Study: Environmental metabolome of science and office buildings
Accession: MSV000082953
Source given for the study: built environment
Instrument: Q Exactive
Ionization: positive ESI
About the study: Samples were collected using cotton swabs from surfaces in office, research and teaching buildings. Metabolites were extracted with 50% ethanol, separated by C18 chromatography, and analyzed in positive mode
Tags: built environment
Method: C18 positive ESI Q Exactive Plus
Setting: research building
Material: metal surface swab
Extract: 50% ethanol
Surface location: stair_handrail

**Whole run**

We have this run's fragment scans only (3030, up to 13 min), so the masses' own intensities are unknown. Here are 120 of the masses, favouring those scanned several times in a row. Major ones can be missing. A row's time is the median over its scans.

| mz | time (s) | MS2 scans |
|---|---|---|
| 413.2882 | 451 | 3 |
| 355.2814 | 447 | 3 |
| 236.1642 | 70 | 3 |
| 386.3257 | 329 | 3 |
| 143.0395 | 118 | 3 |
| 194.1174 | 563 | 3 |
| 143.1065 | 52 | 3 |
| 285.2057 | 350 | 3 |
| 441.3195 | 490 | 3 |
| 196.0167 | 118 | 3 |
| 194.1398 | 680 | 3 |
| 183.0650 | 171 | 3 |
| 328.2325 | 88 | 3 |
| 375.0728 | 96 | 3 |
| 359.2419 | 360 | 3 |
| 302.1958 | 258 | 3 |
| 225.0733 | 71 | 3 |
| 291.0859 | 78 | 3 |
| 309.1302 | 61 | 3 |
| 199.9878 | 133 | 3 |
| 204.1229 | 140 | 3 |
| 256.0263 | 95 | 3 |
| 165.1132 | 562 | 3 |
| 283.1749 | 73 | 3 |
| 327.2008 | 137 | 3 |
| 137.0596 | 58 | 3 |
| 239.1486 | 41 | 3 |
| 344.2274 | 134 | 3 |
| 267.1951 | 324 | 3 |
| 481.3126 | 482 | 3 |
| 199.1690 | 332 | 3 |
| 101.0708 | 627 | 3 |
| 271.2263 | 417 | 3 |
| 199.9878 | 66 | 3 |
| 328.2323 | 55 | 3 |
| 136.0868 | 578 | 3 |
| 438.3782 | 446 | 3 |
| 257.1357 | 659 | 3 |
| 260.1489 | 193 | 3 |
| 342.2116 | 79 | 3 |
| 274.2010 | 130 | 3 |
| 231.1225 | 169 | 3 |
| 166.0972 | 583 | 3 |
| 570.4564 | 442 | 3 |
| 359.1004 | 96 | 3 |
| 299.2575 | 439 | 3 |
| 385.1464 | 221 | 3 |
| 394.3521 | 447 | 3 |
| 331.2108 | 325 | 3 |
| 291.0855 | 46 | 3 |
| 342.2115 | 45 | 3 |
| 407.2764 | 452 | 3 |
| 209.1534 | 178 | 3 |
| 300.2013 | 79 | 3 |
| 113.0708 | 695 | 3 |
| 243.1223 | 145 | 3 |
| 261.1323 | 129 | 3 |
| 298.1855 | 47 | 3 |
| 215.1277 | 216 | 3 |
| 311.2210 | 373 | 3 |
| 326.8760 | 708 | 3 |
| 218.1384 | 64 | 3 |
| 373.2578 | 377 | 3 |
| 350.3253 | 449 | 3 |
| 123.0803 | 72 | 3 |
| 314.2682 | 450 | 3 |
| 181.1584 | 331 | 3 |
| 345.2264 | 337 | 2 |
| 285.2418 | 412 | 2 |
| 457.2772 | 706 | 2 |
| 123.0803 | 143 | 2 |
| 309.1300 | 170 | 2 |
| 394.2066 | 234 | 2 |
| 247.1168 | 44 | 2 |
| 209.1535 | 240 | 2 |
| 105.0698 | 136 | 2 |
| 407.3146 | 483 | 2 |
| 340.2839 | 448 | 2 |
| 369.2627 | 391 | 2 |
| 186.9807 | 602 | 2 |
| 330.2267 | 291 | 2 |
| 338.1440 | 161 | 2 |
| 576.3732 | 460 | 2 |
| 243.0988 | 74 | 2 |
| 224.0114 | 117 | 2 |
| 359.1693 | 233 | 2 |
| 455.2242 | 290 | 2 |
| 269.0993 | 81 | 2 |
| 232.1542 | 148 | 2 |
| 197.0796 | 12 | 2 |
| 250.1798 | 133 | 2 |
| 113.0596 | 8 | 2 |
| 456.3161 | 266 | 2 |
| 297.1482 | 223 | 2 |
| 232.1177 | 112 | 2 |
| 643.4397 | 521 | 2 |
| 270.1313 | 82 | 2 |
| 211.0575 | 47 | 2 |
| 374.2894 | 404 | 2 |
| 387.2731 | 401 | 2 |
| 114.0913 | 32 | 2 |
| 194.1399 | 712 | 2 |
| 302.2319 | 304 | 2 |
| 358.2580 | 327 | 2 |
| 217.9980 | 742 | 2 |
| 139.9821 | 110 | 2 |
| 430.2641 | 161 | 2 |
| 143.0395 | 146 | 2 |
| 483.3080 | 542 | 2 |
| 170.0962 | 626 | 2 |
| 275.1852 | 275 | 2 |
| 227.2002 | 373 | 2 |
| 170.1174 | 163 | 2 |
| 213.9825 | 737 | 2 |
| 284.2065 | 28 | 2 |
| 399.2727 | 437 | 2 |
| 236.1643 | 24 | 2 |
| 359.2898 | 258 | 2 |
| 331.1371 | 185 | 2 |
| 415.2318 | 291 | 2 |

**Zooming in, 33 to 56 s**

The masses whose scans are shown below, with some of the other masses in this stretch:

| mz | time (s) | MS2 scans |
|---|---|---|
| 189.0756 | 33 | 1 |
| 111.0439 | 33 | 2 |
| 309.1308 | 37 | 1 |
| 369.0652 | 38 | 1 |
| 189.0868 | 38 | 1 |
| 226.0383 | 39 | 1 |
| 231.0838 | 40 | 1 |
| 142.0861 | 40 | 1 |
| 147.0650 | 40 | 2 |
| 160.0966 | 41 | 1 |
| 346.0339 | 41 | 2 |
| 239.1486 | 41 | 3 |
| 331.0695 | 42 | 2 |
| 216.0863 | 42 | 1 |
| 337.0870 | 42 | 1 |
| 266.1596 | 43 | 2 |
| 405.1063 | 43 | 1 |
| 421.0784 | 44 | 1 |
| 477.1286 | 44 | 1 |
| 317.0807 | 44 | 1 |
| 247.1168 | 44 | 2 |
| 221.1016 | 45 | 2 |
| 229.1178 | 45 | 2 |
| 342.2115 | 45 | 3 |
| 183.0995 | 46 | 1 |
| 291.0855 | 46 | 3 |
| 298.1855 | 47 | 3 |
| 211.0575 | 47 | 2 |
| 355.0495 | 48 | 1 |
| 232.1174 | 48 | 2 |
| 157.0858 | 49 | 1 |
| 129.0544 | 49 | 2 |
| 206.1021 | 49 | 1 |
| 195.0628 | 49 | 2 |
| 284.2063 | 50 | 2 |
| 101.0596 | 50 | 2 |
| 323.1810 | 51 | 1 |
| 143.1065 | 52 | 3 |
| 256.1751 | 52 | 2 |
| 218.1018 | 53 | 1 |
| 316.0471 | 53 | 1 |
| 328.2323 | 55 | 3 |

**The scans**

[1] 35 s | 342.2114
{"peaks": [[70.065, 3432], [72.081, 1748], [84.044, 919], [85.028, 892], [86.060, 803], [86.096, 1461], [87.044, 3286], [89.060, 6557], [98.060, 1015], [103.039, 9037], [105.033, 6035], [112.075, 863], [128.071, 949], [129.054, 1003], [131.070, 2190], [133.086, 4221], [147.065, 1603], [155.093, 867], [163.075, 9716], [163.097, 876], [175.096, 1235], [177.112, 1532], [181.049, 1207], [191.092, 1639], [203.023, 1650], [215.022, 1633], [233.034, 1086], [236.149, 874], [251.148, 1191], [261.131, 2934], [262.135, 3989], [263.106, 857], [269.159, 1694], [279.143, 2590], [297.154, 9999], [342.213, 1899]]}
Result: Tentative composition C14H32NO8+. Estimated probability 0.88.
Peak assignments: 85.028 C4H5O2+; 87.044 C4H7O2+; 89.060 C4H9O2+; 103.039 C4H7O3+; 105.033 C7H5O+; 129.054 C6H9O3+; 131.070 C6H11O3+; 133.086 C6H13O3+; 147.065 C6H11O4+; 163.075 C10H11O2+; 163.097 C7H15O4+ (C7H17NO4 lost); 175.096 C8H15O4+; 177.112 C8H17O4+ (C6H15NO4 lost); 181.049 C9H9O4+; 236.149 C10H22NO5+ (C4H10O3 lost); 251.148 C11H23O6+ (C3H9NO2 lost); 269.159 C11H25O7+ (C3H7NO lost); 279.143 C12H23O7+; 297.154 C12H25O8+ (C2H7N lost); 342.213 C14H32NO8+ precursor

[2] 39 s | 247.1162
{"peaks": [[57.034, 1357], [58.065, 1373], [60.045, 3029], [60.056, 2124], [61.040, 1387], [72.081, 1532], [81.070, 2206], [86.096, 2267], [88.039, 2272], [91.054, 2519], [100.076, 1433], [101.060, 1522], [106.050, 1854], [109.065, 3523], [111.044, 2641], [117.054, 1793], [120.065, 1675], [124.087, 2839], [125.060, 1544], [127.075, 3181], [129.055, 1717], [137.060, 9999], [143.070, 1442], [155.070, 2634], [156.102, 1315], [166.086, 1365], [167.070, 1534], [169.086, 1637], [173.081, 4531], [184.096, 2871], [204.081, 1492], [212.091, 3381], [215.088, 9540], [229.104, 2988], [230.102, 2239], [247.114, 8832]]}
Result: Mass differences fit C6H10O4 to 101.060. Low-mass fragments fit 173.081 C8H13O4+, 156.102 C8H14NO2+, 155.070 C8H11O3+, 143.070 C7H11O3+, 129.055 C6H9O3+, 127.075 C7H11O2+, 125.060 C7H9O2+, 124.087 C6H10N3+, 117.054 C5H9O3+, 111.044 C6H7O2+, 109.065 C7H9O+, 101.060 C5H9O2+, 100.076 C5H10NO+, 91.054 C7H7+, 88.039 C3H6NO2+, 86.096 C5H12N+, 81.070 C6H9+, 72.081 C4H10N+, 60.045 C2H6NO+, 58.065 C3H8N+, 57.034 C3H5O+. No formula scored well. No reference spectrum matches.

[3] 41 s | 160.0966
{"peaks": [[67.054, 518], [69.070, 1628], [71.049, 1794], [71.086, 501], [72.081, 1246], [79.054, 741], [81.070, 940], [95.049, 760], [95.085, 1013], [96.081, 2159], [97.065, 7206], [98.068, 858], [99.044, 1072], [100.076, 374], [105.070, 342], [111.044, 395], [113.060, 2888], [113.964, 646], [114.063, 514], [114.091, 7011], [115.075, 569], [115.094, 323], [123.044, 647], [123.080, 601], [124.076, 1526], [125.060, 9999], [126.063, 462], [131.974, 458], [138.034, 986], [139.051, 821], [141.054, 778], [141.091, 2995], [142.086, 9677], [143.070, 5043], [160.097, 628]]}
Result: The ion is C7H14NO3+. Estimated probability 1.00.
Peak assignments: 67.054 C5H7+ (C2H7NO3 lost); 69.070 C5H9+ (C2H5NO3 lost); 71.049 C4H7O+ (C3H7NO2 lost); 71.086 C5H11+ (C2H3NO3 lost); 79.054 C6H7+; 81.070 C6H9+ (CH5NO3 lost); 95.049 C6H7O+; 97.065 C6H9O+ (CH5NO2 lost); 99.044 C5H7O2+ (C2H7NO lost); 113.060 C6H9O2+ (CH5NO lost); 115.075 C6H11O2+ (CH3NO lost); 125.060 C7H9O2+ (H2O + NH3 lost); 143.070 C7H11O3+ (NH3 lost); 160.097 C7H14NO3+ precursor

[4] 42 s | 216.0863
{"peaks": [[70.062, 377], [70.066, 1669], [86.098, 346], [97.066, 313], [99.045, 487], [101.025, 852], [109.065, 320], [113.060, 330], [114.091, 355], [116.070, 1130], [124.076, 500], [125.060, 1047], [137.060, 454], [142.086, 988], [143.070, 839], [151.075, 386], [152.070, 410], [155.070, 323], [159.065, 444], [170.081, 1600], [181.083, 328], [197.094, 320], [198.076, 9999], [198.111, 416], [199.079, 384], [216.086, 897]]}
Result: [M+H]+ of C9H13NO5; probably Succinyl-L-proline, O=C(O)CCC(=O)N1CCCC1C(=O)O or a near isomer. Estimated probability 0.84.
Possible structures for C9H13NO5 [M+H]+ (probability): 0.47 Succinyl-L-proline, O=C(O)CCC(=O)N1CCCC1C(=O)O; 0.53 other
Peak assignments: 116.070 C5H10NO2+ (C4H4O3 lost); 124.076 C7H10NO+ (C2H4O4 lost); 125.060 C7H9O2+ (C2H5NO3 lost); 137.060 C8H9O2+ (CH5NO3 lost); 142.086 C7H12NO2+ (C2H2O3 lost); 143.070 C7H11O3+ (C2H3NO2 lost); 152.070 C8H10NO2+ (CH2O2 + H2O lost); 159.065 C7H11O4+ (C2H3NO lost); 170.081 C8H12NO3+ (CH2O2 lost); 198.076 C9H12NO4+ (H2O lost); 216.086 C9H14NO5+ precursor

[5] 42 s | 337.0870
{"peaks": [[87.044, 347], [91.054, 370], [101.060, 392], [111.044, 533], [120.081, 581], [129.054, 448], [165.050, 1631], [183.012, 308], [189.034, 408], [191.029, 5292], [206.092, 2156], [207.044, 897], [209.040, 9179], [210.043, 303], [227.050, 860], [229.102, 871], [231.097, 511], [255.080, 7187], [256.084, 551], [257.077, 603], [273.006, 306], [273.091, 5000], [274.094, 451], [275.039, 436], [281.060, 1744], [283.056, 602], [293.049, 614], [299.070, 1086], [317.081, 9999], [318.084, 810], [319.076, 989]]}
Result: Mass differences fit HF to 317.081, C6H10O4 to 191.029. Low-mass fragments fit 120.081 C8H10N+, 111.044 C6H7O2+. Ranked ion formulas (unconfirmed): C20H14FO4+, score 0.21. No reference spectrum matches.

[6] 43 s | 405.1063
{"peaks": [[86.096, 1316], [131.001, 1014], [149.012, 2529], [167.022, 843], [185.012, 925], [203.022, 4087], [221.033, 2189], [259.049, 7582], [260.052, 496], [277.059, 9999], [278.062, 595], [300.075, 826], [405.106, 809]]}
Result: Mass differences fit C6H10O4 to 259.049. Low-mass fragments fit 86.096 C5H12N+. No formula scored well. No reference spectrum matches.

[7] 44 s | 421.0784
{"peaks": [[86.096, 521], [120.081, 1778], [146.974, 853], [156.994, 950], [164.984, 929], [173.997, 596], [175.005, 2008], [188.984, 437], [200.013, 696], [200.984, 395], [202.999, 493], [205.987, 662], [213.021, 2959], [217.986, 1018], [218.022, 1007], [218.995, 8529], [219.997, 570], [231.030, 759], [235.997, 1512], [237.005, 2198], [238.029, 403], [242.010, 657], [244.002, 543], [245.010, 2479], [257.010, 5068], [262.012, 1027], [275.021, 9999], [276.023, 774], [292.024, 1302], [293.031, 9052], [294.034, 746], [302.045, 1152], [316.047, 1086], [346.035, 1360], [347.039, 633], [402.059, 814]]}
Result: Mass differences fit C6H10O4 to 275.021. Low-mass fragments fit 120.081 C8H10N+, 86.096 C5H12N+. No formula scored well. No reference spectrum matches.

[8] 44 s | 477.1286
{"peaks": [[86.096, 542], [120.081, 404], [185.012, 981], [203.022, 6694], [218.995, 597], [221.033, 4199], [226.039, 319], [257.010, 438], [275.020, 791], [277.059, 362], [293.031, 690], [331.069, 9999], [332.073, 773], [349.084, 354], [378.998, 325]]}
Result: Reads as metal adduct ion. Estimated probability 0.73.

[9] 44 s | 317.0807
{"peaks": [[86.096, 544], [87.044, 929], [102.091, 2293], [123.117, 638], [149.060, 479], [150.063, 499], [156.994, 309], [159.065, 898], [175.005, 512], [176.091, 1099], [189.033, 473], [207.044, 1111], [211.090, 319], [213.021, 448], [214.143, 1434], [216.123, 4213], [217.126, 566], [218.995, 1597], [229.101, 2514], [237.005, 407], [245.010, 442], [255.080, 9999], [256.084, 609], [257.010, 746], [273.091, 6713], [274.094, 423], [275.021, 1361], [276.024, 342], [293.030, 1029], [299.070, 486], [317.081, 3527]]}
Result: Mass differences fit CO2 to 273.091. Low-mass fragments fit 159.065 C7H11O4+, 123.117 C9H15+, 102.091 C5H12NO+, 87.044 C4H7O2+, 86.096 C5H12N+. No formula scored well. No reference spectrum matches.

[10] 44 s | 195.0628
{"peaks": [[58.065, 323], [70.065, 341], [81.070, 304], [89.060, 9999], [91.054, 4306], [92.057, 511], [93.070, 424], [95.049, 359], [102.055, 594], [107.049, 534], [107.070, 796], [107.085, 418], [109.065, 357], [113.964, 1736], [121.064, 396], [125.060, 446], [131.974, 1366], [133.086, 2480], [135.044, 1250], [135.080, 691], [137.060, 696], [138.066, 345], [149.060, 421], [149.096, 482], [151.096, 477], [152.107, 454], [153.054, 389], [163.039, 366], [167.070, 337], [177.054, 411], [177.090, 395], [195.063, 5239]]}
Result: Tentative composition C8H12NaO4+. This scan alone may not settle the call. Estimated probability 0.76.
Peak assignments: 89.060 C4H9O2+ (C4H3NaO2 lost); 91.054 C7H7+; 93.070 C7H9+ (CH3NaO4 lost); 107.049 C7H7O+; 107.070 C4H11O3+ (C4HNaO lost); 125.060 C7H9O2+ (CH3NaO2 lost); 135.044 C8H7O2+; 137.060 C8H9O2+; 195.063 C8H12NaO4+ precursor

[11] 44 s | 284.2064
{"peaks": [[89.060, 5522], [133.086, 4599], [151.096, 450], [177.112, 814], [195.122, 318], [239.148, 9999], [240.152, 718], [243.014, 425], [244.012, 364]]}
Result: Tentatively 3,6,9,12,15-Pentaoxaheptadecan-1-ol, CCOCCOCCOCCOCCOCCO (C12H26O6, [M+NH4]+). Estimated probability 0.54.
Possible structures for C12H26O6 [M+NH4]+ (probability): 0.54 3,6,9,12,15-Pentaoxaheptadecan-1-ol, CCOCCOCCOCCOCCOCCO; 0.46 other
Peak assignments: 89.060 C4H9O2+; 133.086 C6H13O3+; 151.096 C6H15O4+ (C6H15NO2 lost); 239.148 C10H23O6+ (C2H7N lost)

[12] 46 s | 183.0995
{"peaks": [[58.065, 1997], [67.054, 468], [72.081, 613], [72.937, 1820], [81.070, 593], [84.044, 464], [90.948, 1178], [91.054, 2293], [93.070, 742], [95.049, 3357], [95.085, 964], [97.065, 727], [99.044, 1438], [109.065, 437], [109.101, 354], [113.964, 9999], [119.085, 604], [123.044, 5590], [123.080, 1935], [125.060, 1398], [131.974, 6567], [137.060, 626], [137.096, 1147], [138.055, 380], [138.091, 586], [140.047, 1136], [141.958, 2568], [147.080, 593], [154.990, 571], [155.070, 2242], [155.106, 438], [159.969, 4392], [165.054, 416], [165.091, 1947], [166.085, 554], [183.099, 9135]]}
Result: Tentative composition C6H11N6O+. This scan alone may not settle the call. Much of the strong signal is not assigned to this ion.

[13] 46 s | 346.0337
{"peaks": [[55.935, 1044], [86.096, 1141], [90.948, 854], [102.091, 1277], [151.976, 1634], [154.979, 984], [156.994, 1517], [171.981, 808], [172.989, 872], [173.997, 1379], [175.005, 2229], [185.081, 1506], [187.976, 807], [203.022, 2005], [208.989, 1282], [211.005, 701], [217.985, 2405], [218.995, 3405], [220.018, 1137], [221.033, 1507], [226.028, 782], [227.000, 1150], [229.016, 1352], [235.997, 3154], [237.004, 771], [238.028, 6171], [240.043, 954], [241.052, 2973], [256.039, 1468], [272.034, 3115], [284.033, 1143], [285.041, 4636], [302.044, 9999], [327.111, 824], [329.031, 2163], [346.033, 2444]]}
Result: Reads as iron adduct ion (FeC12H18O8+). Estimated probability 0.85.

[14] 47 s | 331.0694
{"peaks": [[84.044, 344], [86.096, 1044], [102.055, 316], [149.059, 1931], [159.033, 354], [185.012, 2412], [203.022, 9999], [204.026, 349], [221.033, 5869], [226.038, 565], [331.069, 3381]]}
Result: Mass differences fit C6H10O4 to 185.012. Low-mass fragments fit 86.096 C5H12N+. No formula scored well. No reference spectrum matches.

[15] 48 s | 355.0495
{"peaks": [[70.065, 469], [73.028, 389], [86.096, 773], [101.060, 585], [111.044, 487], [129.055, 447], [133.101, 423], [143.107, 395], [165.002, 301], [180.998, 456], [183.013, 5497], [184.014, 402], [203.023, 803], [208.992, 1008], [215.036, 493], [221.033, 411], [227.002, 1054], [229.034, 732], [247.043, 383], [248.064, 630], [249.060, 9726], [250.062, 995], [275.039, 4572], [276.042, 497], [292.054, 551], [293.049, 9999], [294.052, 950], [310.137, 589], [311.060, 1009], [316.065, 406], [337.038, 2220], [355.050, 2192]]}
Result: Mass differences fit H2O to 337.038, CO2 to 311.060, C6H10O4 to 208.992. Low-mass fragments fit 101.060 C5H9O2+, 86.096 C5H12N+. No formula scored well. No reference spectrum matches.

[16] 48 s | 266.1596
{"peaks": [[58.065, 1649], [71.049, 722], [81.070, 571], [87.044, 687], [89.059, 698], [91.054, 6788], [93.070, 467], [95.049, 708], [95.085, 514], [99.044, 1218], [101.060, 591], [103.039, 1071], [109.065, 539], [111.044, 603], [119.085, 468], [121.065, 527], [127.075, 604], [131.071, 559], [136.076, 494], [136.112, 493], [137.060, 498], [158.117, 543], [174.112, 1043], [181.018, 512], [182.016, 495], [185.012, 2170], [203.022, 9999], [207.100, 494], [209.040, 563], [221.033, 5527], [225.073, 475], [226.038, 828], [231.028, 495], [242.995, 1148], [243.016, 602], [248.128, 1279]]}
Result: Tentative composition C11H24NO6+. This scan alone may not settle the call.

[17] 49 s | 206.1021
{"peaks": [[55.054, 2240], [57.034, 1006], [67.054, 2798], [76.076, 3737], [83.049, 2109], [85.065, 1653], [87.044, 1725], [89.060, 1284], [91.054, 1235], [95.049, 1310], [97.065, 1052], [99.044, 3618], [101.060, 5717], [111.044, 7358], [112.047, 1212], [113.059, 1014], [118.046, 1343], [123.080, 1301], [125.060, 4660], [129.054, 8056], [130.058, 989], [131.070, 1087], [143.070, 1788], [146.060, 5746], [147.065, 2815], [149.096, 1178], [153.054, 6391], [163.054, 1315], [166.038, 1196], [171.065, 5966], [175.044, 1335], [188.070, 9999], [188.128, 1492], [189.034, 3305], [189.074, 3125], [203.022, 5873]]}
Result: Tentative composition C8H16NO5+. Estimated probability 0.80.
Peak assignments: 55.054 C4H7+ (C4H9NO5 lost); 57.034 C3H5O+ (C5H11NO4 lost); 67.054 C5H7+ (C3H9NO5 lost); 76.076 C3H10NO+ (C5H6O4 lost); 83.049 C5H7O+ (C3H9NO4 lost); 85.065 C5H9O+ (C3H7NO4 lost); 87.044 C4H7O2+ (C4H9NO3 lost); 89.060 C4H9O2+ (C4H7NO3 lost); 91.054 C7H7+; 95.049 C6H7O+; 97.065 C6H9O+ (C2H7NO4 lost); 99.044 C5H7O2+ (C3H9NO3 lost); 101.060 C5H9O2+ (C3H7NO3 lost); 111.044 C6H7O2+; 113.059 C6H9O2+ (C2H7NO3 lost); 125.060 C7H9O2+; 129.054 C6H9O3+ (C2H7NO2 lost); 131.070 C6H11O3+ (C2H5NO2 lost); 143.070 C7H11O3+ (CH5NO2 lost); 153.054 C8H9O3+ (2 H2O + NH3 lost); 171.065 C8H11O4+ (H2O + NH3 lost)

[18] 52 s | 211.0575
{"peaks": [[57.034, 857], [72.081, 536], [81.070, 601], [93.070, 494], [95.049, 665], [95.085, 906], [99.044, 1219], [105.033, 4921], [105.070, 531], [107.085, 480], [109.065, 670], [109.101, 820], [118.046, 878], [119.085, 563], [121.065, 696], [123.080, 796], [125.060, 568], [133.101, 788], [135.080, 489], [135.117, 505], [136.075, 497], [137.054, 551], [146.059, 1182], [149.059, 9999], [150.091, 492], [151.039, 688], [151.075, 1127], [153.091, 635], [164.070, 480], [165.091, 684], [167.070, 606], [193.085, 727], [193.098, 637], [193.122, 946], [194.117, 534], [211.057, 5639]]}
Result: Tentative composition C8H12NaO5+. Another ion of the same compound would help confirm this.

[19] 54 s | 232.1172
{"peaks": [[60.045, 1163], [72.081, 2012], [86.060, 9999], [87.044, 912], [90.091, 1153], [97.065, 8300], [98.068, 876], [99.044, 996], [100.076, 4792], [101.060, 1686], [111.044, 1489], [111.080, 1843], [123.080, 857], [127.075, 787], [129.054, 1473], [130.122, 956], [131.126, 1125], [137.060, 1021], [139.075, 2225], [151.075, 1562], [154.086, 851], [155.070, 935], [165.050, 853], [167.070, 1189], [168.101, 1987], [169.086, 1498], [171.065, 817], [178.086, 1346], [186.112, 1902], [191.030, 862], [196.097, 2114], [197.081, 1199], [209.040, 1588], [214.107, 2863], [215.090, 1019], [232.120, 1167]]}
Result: Likely formula C10H17NO5 ([M+H]+, ion C10H18NO5+). Estimated probability 0.86.
Peak assignments: 60.045 C2H6NO+ (C8H12O4 lost); 72.081 C4H10N+ (C6H8O5 lost); 86.060 C4H8NO+ (C6H10O4 lost); 87.044 C4H7O2+ (C6H11NO3 lost); 90.091 C4H12NO+ (C6H6O4 lost); 97.065 C6H9O+ (C4H9NO4 lost); 99.044 C5H7O2+ (C5H11NO3 lost); 100.076 C5H10NO+ (C5H8O4 lost); 101.060 C5H9O2+ (C5H9NO3 lost); 111.044 C6H7O2+ (C4H11NO3 lost); 111.080 C7H11O+ (C3H7NO4 lost); 123.080 C8H11O+ (C2H7NO4 lost); 127.075 C7H11O2+ (C3H7NO3 lost); 129.054 C6H9O3+ (C4H9NO2 lost); 130.122 C7H16NO+ (C3H2O4 lost); 137.060 C8H9O2+; 139.075 C8H11O2+ (C2H7NO3 lost); 151.075 C9H11O2+; 154.086 C8H12NO2+ (C2H6O3 lost); 155.070 C8H11O3+ (C2H7NO2 lost); 167.070 C9H11O3+; 168.101 C9H14NO2+ (CH2O2 + H2O lost); 169.086 C9H13O3+ (CH5NO2 lost); 171.065 C8H11O4+ (C2H7NO lost); 178.086 C10H12NO2+ (3 H2O lost); 186.112 C9H16NO3+ (CH2O2 lost); 196.097 C10H14NO3+ (2 H2O lost); 197.081 C10H13O4+ (H2O + NH3 lost); 214.107 C10H16NO4+ (H2O lost); 215.090 C10H15O5+ (NH3 lost); 232.120 C10H18NO5+ precursor

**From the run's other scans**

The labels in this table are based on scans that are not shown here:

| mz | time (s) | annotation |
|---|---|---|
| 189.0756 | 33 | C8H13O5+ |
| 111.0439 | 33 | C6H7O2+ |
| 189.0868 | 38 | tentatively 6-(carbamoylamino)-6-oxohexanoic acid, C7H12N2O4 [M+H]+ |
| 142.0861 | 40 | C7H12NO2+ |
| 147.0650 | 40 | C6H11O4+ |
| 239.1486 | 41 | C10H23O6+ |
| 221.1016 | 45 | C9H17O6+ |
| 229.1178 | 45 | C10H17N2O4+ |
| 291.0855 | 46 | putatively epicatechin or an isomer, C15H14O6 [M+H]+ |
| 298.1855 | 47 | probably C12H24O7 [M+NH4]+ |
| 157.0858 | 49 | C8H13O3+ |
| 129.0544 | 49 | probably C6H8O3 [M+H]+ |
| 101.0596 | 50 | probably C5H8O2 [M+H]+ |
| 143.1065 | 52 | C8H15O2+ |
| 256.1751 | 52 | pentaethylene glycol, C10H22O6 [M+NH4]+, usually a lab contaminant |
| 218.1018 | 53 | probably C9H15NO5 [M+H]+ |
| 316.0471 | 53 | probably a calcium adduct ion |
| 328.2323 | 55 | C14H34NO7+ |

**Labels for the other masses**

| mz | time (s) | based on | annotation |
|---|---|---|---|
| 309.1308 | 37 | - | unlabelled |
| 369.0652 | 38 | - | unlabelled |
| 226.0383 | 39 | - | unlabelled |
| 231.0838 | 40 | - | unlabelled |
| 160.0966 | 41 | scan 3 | C7H14NO3+ |
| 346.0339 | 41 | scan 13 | probably an iron adduct ion |
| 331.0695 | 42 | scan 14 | unlabelled |
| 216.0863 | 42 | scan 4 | likely Succinyl-L-proline or an isomer, C9H13NO5 [M+H]+ |
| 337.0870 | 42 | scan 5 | unlabelled |
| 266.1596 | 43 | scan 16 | tentatively C11H24NO6+ |
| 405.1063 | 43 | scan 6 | unlabelled |
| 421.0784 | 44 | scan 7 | unlabelled |
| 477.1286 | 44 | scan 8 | probably a metal adduct ion |
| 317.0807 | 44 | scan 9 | unlabelled |
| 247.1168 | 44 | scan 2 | unlabelled |
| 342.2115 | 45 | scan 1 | tentatively C14H32NO8+ |
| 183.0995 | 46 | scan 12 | tentatively C6H11N6O+ (the spectrum may be mixed) |
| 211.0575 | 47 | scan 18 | tentatively C8H12NaO5+ |
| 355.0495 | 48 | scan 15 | unlabelled |
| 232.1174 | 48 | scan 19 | probably C10H17NO5 [M+H]+ |
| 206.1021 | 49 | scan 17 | tentatively C8H16NO5+ |
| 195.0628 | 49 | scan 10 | tentatively C8H12NaO4+ |
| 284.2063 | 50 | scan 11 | tentatively 3,6,9,12,15-Pentaoxaheptadecan-1-ol, C12H26O6 [M+NH4]+, usually a lab contaminant |
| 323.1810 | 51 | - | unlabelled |